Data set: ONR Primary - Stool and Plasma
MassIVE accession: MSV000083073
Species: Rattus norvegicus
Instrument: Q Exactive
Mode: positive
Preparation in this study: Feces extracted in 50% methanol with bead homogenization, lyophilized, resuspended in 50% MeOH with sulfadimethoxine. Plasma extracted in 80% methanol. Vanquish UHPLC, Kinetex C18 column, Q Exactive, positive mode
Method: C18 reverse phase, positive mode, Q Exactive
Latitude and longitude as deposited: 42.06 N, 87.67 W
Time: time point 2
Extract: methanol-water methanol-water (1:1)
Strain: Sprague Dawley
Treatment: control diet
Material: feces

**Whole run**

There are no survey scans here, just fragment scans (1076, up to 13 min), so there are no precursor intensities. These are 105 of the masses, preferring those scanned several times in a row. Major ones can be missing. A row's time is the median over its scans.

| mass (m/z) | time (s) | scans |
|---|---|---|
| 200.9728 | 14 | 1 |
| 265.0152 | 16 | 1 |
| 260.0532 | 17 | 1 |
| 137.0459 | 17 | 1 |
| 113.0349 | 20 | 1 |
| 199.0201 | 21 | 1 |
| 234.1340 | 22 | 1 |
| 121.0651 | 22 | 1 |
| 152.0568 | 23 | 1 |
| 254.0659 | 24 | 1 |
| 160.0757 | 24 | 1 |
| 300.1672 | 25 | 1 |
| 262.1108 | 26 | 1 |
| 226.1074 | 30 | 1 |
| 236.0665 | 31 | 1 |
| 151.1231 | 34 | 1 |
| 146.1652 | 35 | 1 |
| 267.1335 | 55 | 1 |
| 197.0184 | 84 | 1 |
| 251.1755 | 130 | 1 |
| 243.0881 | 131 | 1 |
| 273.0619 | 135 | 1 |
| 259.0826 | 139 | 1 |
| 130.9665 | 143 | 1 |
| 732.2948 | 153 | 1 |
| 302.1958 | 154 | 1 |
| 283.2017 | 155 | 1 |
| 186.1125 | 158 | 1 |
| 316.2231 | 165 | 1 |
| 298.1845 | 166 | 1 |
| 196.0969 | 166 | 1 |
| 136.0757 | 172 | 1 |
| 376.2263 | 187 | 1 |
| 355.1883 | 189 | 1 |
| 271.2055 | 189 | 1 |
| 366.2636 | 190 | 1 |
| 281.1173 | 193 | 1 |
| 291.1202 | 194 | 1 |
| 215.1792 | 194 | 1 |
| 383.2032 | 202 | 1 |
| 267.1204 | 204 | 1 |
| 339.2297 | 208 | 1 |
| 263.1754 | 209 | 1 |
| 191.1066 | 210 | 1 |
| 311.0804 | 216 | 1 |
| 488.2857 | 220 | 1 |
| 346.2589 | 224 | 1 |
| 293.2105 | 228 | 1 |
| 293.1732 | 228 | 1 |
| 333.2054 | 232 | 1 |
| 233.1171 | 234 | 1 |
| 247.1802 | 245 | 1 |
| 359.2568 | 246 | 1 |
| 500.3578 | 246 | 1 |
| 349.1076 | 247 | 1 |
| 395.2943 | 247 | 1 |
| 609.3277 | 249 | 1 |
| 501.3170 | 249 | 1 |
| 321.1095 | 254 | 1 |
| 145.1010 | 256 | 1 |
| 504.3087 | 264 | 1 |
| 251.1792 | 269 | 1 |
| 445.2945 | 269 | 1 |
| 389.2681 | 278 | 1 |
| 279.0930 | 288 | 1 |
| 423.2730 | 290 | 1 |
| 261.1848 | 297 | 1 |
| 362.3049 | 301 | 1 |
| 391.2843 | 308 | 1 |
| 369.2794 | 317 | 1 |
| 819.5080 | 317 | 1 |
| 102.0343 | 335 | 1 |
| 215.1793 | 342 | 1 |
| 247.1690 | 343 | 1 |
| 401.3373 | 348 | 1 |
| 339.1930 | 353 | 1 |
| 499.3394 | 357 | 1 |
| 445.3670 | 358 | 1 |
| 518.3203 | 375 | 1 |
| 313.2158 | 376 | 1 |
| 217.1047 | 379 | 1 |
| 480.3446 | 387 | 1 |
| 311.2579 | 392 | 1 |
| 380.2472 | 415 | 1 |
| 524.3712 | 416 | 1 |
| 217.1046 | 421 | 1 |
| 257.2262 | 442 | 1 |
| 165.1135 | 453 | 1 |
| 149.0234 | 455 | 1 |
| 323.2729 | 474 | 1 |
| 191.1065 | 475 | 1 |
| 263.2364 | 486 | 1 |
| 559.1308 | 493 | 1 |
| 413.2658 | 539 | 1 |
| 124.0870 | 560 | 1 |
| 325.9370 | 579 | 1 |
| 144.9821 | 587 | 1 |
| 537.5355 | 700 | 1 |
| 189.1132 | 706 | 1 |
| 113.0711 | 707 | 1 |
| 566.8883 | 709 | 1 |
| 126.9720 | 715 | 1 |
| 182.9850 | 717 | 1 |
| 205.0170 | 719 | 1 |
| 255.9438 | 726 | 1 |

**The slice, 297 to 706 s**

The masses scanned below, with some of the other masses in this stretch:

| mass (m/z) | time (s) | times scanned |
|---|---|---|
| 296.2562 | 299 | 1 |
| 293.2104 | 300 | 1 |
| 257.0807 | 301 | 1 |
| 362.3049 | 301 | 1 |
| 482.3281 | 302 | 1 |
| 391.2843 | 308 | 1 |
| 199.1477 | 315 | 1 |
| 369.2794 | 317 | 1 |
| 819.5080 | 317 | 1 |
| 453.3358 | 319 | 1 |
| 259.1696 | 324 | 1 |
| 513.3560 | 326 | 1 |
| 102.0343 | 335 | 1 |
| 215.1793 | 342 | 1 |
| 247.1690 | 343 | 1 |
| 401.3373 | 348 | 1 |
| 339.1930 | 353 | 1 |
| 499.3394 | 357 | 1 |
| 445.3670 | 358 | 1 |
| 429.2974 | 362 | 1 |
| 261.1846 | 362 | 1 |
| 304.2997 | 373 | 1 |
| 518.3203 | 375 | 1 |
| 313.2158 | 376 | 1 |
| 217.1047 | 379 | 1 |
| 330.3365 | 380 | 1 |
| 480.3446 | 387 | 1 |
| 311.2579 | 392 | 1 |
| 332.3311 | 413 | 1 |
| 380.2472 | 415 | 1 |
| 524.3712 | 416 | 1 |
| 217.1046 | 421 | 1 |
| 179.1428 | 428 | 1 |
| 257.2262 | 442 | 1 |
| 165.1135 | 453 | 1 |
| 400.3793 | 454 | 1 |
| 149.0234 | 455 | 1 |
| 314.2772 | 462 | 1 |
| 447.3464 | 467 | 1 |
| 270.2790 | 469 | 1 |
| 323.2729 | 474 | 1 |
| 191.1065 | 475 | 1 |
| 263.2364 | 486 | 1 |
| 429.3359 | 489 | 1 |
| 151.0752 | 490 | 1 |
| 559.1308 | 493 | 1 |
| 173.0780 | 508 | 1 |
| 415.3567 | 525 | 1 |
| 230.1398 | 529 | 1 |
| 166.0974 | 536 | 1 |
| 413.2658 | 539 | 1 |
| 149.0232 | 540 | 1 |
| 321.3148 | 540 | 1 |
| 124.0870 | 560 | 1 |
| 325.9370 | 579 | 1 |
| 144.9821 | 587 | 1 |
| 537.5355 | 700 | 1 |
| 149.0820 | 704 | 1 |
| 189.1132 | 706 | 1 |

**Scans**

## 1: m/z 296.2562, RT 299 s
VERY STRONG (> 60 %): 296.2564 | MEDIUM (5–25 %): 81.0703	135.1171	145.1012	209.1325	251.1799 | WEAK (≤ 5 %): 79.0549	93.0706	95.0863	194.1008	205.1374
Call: The ion is C16H35NNaO2+. This ion alone may not settle the call.

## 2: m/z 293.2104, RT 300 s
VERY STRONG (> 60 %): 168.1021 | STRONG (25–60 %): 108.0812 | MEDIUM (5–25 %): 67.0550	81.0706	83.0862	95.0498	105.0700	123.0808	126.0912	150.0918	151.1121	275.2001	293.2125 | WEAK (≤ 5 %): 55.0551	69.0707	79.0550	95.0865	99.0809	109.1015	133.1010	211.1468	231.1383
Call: The ion is C18H29O3+. Much of the strong signal is not assigned to this ion.

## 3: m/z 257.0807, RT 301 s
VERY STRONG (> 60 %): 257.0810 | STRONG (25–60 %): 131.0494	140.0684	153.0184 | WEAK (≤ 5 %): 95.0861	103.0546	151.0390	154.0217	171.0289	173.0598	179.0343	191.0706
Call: C15H13O4+; most likely C15H12O4 as [M+H]+. No structure assigned. Confidence 0.97.
Assigned peaks: 257.0810 C15H13O4+ (precursor) | 173.0598 C11H9O2+ (C4H4O2 lost) | 153.0184 C7H5O4+ | 151.0390 C8H7O3+ | 131.0494 C9H7O+ | 103.0546 C8H7+
Structure candidates for C15H12O4 [M+H]+, most likely first: O=C1CC(=C2C=CCC=C2)Oc2cc(O)cc(O)c21 (in silico) 0.12 | O=C1C=C(O)CC(=O)C1=C(O)C=Cc1ccccc1 (in silico) 0.08 | not listed 0.80

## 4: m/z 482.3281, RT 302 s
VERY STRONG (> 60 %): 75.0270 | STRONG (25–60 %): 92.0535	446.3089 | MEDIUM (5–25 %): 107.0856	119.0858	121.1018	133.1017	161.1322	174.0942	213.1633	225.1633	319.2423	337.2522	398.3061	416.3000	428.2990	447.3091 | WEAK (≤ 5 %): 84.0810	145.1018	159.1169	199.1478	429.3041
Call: C27H48NO4S+; most likely C27H47NO4S as [M+H]+. No structure assigned. Confidence 0.88. Likely class: Steroids and steroid derivatives.
Assigned peaks: 446.3089 C27H44NO2S+ (2 H2O lost) | 428.2990 C27H42NOS+ (3 H2O lost) | 416.3000 C26H42NOS+ | 398.3061 C26H40NO2+ | 337.2522 C24H33O+ | 319.2423 C24H31+ | 225.1633 C17H21+ | 213.1633 C16H21+ | 199.1478 C15H19+ | 174.0942 C8H16NOS+ | 161.1322 C12H17+ | 159.1169 C12H15+ | 145.1018 C11H13+ | 133.1017 C10H13+ | 121.1018 C9H13+ | 119.0858 C9H11+ | 107.0856 C8H11+ | 92.0535 C3H10NS+ | 84.0810 C5H10N+ | 75.0270 C3H7S+
Structure candidates for C27H47NO4S [M+H]+, most likely first: CSCCNC(=O)CCC(C)C1CCC2C3C(O)C(O)C4CC(O)CCC4(C)C3CCC12C 0.45 | CSCCNC(=O)CCC(C)C1CCC2C3C(O)CC4CC(O)CCC4(C)C3CC(O)C12C 0.21 | not listed 0.34

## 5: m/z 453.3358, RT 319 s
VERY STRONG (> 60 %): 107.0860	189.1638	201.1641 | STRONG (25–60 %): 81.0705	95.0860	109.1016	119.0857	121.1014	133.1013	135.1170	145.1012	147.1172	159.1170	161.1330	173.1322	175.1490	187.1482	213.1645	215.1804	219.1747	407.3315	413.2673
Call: The ion is C30H45O3+. Confidence 1.00. Likely class: Prenol lipids.
Assigned peaks: 407.3315 C29H43O+ (CH2O2 lost) | 219.1747 C15H23O+ | 215.1804 C16H23+ | 213.1645 C16H21+ | 201.1641 C15H21+ | 189.1638 C14H21+ | 187.1482 C14H19+ | 175.1490 C13H19+ | 173.1322 C13H17+ | 161.1330 C12H17+ | 159.1170 C12H15+ | 147.1172 C11H15+ | 145.1012 C11H13+ | 135.1170 C10H15+ | 133.1013 C10H13+ | 121.1014 C9H13+ | 119.0857 C9H11+ | 109.1016 C8H13+ | 107.0860 C8H11+ | 95.0860 C7H11+ | 81.0705 C6H9+

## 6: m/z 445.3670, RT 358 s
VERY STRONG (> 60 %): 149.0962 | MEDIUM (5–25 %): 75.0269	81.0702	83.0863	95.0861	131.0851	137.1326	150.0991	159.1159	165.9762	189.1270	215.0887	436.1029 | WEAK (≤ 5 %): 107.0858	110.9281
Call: The ion is C29H49O3+. Confidence 1.00. Likely class: Prenol lipids.
Assigned peaks: 189.1270 C13H17O+ | 149.0962 C10H13O+ | 137.1326 C10H17+ | 131.0851 C10H11+ | 107.0858 C8H11+ | 95.0861 C7H11+ | 83.0863 C6H11+ | 81.0702 C6H9+
Structure candidates for C29H48O3 [M+H]+, most likely first: Cc1cc(C)c2c(c1C)OC(C)(CCCC(C)CCCC(C)CCCC(C)C(=O)O)CC2 (in silico) 0.12 | not listed 0.88

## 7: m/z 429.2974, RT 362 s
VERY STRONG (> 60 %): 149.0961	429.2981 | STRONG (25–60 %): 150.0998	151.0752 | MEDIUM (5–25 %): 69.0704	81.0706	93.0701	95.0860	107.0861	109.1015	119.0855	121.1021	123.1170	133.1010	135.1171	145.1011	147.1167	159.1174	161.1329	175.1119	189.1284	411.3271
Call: C25H42NaO4+; most likely C25H42O4 as [M+Na]+. No structure assigned. Confidence 0.91.
Assigned peaks: 429.2981 C25H42NaO4+ (precursor) | 189.1284 C13H17O+ | 175.1119 C12H15O+ | 161.1329 C12H17+ | 159.1174 C12H15+ | 151.0752 C9H11O2+ | 149.0961 C10H13O+ | 147.1167 C11H15+ | 145.1011 C11H13+ | 135.1171 C10H15+ | 133.1010 C10H13+ | 123.1170 C9H15+ | 121.1021 C9H13+ | 119.0855 C9H11+ | 109.1015 C8H13+ | 107.0861 C8H11+ | 95.0860 C7H11+ | 93.0701 C7H9+ | 81.0706 C6H9+ | 69.0704 C5H9+

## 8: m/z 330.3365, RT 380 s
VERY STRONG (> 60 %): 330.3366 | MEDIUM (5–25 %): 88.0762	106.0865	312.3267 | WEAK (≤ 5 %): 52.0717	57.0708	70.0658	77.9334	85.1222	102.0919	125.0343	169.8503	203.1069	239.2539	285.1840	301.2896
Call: The ion is C20H44NO2+. Confidence 1.00.
Assigned peaks: 330.3366 C20H44NO2+ (precursor) | 312.3267 C20H42NO+ (H2O lost) | 57.0708 C4H9+

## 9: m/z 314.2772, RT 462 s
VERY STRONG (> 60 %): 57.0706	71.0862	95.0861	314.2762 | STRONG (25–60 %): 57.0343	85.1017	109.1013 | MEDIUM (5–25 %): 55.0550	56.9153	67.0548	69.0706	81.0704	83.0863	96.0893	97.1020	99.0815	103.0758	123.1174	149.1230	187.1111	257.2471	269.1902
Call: Likely the lipid MG 16:0 (C19H38O4, [M+H-H2O]+). What was isolated is the M+1 isotope of that ion. Confidence 0.73.

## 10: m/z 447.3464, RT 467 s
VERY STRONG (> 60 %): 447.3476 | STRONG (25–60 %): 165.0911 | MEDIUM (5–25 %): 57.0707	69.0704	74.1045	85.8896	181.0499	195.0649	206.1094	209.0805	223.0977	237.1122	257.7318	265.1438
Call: The ion is C28H47O4+. Confidence 0.93.
Assigned peaks: 447.3476 C28H47O4+ (precursor) | 265.1438 C15H21O4+ | 237.1122 C13H17O4+ | 223.0977 C12H15O4+ | 209.0805 C11H13O4+ | 206.1094 C16H14+• | 195.0649 C10H11O4+ | 181.0499 C9H9O4+ | 165.0911 C10H13O2+ | 69.0704 C5H9+ | 57.0707 C4H9+

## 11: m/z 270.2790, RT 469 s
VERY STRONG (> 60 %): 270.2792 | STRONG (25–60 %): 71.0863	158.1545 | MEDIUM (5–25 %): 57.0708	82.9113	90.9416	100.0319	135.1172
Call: C17H36NO+; most likely C17H35NO as [M+H]+. No structure assigned. Confidence 0.95.
Assigned peaks: 270.2792 C17H36NO+ (precursor) | 158.1545 C9H20NO+ | 135.1172 C10H15+ | 71.0863 C5H11+ | 57.0708 C4H9+
Structure candidates for C17H35NO [M+H]+, most likely first: N,N-bis(2-ethylhexyl)formamide, CCCCC(CC)CN(C=O)CC(CC)CCCC 0.28 | N,N-dioctylformamide, CCCCCCCCN(C=O)CCCCCCCC 0.06 | N-octylnonanamide, CCCCCCCCNC(=O)CCCCCCCC 0.04 | not listed 0.62

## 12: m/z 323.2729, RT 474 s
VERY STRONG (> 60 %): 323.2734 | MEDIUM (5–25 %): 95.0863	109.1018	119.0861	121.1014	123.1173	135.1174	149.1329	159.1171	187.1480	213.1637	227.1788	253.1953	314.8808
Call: The ion is C24H35+. Confidence 0.99.
Assigned peaks: 323.2734 C24H35+ (precursor) | 253.1953 C19H25+ (C5H10 lost) | 213.1637 C16H21+ | 187.1480 C14H19+ | 159.1171 C12H15+ | 149.1329 C11H17+ | 135.1174 C10H15+ | 123.1173 C9H15+ | 121.1014 C9H13+ | 119.0861 C9H11+ | 109.1018 C8H13+ | 95.0863 C7H11+

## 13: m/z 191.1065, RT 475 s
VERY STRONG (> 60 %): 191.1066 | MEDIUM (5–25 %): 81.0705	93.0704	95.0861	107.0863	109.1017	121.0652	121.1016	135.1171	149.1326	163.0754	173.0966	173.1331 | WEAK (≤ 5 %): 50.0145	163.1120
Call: The ion is C12H15O2+. Confidence 1.00.
Assigned peaks: 191.1066 C12H15O2+ (precursor) | 173.0966 C12H13O+ (H2O lost) | 163.1120 C11H15O+ (CO lost) | 163.0754 C10H11O2+ (C2H4 lost) | 135.1171 C10H15+ (C2O2 lost) | 121.1016 C9H13+ (C3H2O2 lost) | 121.0652 C8H9O+ (C4H6O lost) | 109.1017 C8H13+ (C4H2O2 lost) | 107.0863 C8H11+ (C4H4O2 lost) | 95.0861 C7H11+ (C5H4O2 lost) | 93.0704 C7H9+ (C5H6O2 lost) | 81.0705 C6H9+ | 50.0145 C4H2+•

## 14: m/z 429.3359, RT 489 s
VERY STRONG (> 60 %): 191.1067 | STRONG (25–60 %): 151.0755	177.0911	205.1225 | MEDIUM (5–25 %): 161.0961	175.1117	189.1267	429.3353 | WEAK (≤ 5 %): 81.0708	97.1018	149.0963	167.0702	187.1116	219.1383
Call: The ion is C28H45O3+. Confidence 1.00. Likely class: Prenol lipids.
Assigned peaks: 429.3353 C28H45O3+ (precursor) | 205.1225 C13H17O2+ | 191.1067 C12H15O2+ | 177.0911 C11H13O2+ | 175.1117 C12H15O+ | 167.0702 C9H11O3+ | 161.0961 C11H13O+ | 151.0755 C9H11O2+ | 97.1018 C7H13+

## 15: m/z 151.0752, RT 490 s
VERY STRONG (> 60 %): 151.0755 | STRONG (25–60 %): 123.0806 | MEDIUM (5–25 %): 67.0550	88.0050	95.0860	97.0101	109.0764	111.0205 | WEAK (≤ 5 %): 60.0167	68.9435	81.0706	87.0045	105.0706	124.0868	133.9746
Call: The ion is C9H11O2+. Confidence 0.99.
Assigned peaks: 151.0755 C9H11O2+ (precursor) | 123.0806 C8H11O+ (CO lost) | 105.0706 C8H9+ (CH2O2 lost) | 95.0860 C7H11+ (C2O2 lost) | 81.0706 C6H9+ (C3H2O2 lost) | 67.0550 C5H7+ (C4H4O2 lost)

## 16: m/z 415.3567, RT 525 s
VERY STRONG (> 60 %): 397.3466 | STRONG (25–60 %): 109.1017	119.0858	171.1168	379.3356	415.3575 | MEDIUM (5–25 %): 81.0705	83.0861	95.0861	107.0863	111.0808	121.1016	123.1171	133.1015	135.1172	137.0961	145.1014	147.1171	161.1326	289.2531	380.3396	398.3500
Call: C28H47O2+; most likely C28H46O2 as [M+H]+. No structure assigned. Confidence 0.88. Likely class: Steroids and steroid derivatives.
Assigned peaks: 415.3575 C28H47O2+ (precursor) | 397.3466 C28H45O+ (H2O lost) | 379.3356 C28H43+ (2 H2O lost) | 289.2531 C20H33O+ | 171.1168 C13H15+ | 161.1326 C12H17+ | 147.1171 C11H15+ | 145.1014 C11H13+ | 137.0961 C9H13O+ | 135.1172 C10H15+ | 133.1015 C10H13+ | 123.1171 C9H15+ | 121.1016 C9H13+ | 119.0858 C9H11+ | 111.0808 C7H11O+ | 109.1017 C8H13+ | 107.0863 C8H11+ | 95.0861 C7H11+ | 83.0861 C6H11+ | 81.0705 C6H9+

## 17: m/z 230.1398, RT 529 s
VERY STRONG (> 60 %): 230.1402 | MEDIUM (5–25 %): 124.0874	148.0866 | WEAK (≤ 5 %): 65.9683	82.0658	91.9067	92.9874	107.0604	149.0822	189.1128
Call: The ion is C12H16N5+. Confidence 1.00. Likely class: Diazines.
Assigned peaks: 230.1402 C12H16N5+ (precursor) | 149.0822 C7H9N4+ (C5H7N lost) | 148.0866 C8H10N3+ (C4H6N2 lost) | 124.0874 C6H10N3+ | 107.0604 C6H7N2+ | 82.0658 C5H8N+

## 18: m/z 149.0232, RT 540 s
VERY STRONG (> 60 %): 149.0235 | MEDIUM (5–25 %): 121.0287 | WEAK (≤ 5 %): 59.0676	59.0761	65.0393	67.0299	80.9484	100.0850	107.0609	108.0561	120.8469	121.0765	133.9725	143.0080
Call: The ion is C8H5O3+. Confidence 0.99.
Assigned peaks: 149.0235 C8H5O3+ (precursor) | 121.0287 C7H5O2+ (CO lost) | 65.0393 C5H5+ (C3O3 lost)

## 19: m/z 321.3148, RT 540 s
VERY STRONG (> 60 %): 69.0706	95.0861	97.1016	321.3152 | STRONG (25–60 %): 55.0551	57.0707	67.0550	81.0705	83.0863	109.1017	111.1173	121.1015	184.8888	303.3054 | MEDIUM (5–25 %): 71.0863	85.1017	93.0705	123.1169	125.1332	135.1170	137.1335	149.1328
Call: The ion is C22H41O+. Confidence 1.00. Likely class: Fatty Acyls.
Assigned peaks: 321.3152 C22H41O+ (precursor) | 303.3054 C22H39+ (H2O lost) | 149.1328 C11H17+ | 137.1335 C10H17+ | 135.1170 C10H15+ | 125.1332 C9H17+ | 123.1169 C9H15+ | 121.1015 C9H13+ | 111.1173 C8H15+ | 109.1017 C8H13+ | 97.1016 C7H13+ | 95.0861 C7H11+ | 93.0705 C7H9+ | 85.1017 C6H13+ | 83.0863 C6H11+ | 81.0705 C6H9+ | 71.0863 C5H11+ | 69.0706 C5H9+ | 67.0550 C5H7+ | 57.0707 C4H9+ | 55.0551 C4H7+

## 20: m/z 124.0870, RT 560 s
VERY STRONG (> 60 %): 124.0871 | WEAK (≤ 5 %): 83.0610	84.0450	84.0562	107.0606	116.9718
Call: The ion is C6H10N3+. Confidence 1.00. Likely class: Diazines.
Assigned peaks: 124.0871 C6H10N3+ (precursor) | 107.0606 C6H7N2+ (NH3 lost) | 84.0562 C3H6N3+ (C3H4 lost) | 83.0610 C4H7N2+ (C2H3N lost)

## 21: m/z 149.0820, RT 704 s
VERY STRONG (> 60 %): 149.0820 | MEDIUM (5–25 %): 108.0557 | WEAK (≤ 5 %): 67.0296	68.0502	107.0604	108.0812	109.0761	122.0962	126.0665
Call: The ion is C7H9N4+. Confidence 1.00.
Assigned peaks: 149.0820 C7H9N4+ (precursor) | 109.0761 C6H9N2+ (CN2 lost) | 108.0557 C5H6N3+ (C2H3N lost) | 107.0604 C6H7N2+ (CH2N2 lost) | 68.0502 C4H6N+ (C3H3N3 lost) | 67.0296 C3H3N2+ (C4H6N2 lost)

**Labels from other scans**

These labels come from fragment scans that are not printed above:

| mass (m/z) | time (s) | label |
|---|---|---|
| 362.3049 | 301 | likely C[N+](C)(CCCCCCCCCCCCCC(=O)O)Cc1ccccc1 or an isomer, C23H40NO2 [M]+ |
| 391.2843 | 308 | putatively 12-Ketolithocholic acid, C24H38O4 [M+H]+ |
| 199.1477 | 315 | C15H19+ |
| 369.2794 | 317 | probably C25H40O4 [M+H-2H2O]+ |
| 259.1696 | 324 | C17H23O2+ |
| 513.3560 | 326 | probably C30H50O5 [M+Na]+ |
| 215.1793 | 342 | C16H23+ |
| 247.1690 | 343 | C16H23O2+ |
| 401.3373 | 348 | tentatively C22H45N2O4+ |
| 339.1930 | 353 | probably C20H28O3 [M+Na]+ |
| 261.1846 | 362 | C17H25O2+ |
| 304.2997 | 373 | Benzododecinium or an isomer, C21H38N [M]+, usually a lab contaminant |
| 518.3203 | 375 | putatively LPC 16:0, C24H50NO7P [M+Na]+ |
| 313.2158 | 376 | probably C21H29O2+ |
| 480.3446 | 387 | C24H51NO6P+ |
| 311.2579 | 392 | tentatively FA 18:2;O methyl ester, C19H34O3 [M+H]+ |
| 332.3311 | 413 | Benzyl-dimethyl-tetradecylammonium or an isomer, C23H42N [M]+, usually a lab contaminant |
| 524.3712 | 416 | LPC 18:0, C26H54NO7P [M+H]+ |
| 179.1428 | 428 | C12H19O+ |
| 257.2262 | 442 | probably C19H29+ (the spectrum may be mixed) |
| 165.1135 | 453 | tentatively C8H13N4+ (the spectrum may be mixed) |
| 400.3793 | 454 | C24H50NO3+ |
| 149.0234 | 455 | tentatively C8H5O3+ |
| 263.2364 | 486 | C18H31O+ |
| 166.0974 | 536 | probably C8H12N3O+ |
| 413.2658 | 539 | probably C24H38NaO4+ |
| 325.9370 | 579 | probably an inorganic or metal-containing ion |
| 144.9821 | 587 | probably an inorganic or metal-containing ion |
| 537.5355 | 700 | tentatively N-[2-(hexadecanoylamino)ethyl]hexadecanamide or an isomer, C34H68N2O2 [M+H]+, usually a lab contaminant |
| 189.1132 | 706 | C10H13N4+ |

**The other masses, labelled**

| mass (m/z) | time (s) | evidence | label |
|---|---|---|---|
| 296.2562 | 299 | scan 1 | probably C16H35NNaO2+ |
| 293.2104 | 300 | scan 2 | probably C18H29O3+ (the spectrum may be mixed) |
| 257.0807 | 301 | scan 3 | probably C15H12O4 [M+H]+ |
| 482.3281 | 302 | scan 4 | probably C27H47NO4S [M+H]+ |
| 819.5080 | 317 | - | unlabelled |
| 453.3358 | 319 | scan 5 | C30H45O3+ |
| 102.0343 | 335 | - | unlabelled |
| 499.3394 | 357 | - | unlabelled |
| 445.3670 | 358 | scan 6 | C29H49O3+ |
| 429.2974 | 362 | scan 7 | probably C25H42O4 [M+Na]+ |
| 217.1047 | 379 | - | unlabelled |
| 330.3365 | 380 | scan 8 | C20H44NO2+ |
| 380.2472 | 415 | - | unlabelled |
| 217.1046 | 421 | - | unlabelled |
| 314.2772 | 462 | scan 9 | perhaps an isotope peak of C19H37O3+ |
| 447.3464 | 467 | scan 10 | C28H47O4+ |
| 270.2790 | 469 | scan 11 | probably C17H35NO [M+H]+ |
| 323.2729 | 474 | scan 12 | C24H35+ |
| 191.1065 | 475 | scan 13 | C12H15O2+ |
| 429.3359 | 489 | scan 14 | C28H45O3+ |
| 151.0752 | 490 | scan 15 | C9H11O2+ |
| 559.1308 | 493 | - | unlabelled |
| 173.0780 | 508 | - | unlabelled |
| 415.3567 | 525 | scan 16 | probably C28H46O2 [M+H]+ |
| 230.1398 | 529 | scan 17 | C12H16N5+ |
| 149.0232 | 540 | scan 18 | C8H5O3+ |
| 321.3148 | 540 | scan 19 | C22H41O+ |
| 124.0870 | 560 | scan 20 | C6H10N3+ |
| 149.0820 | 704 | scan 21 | C7H9N4+ |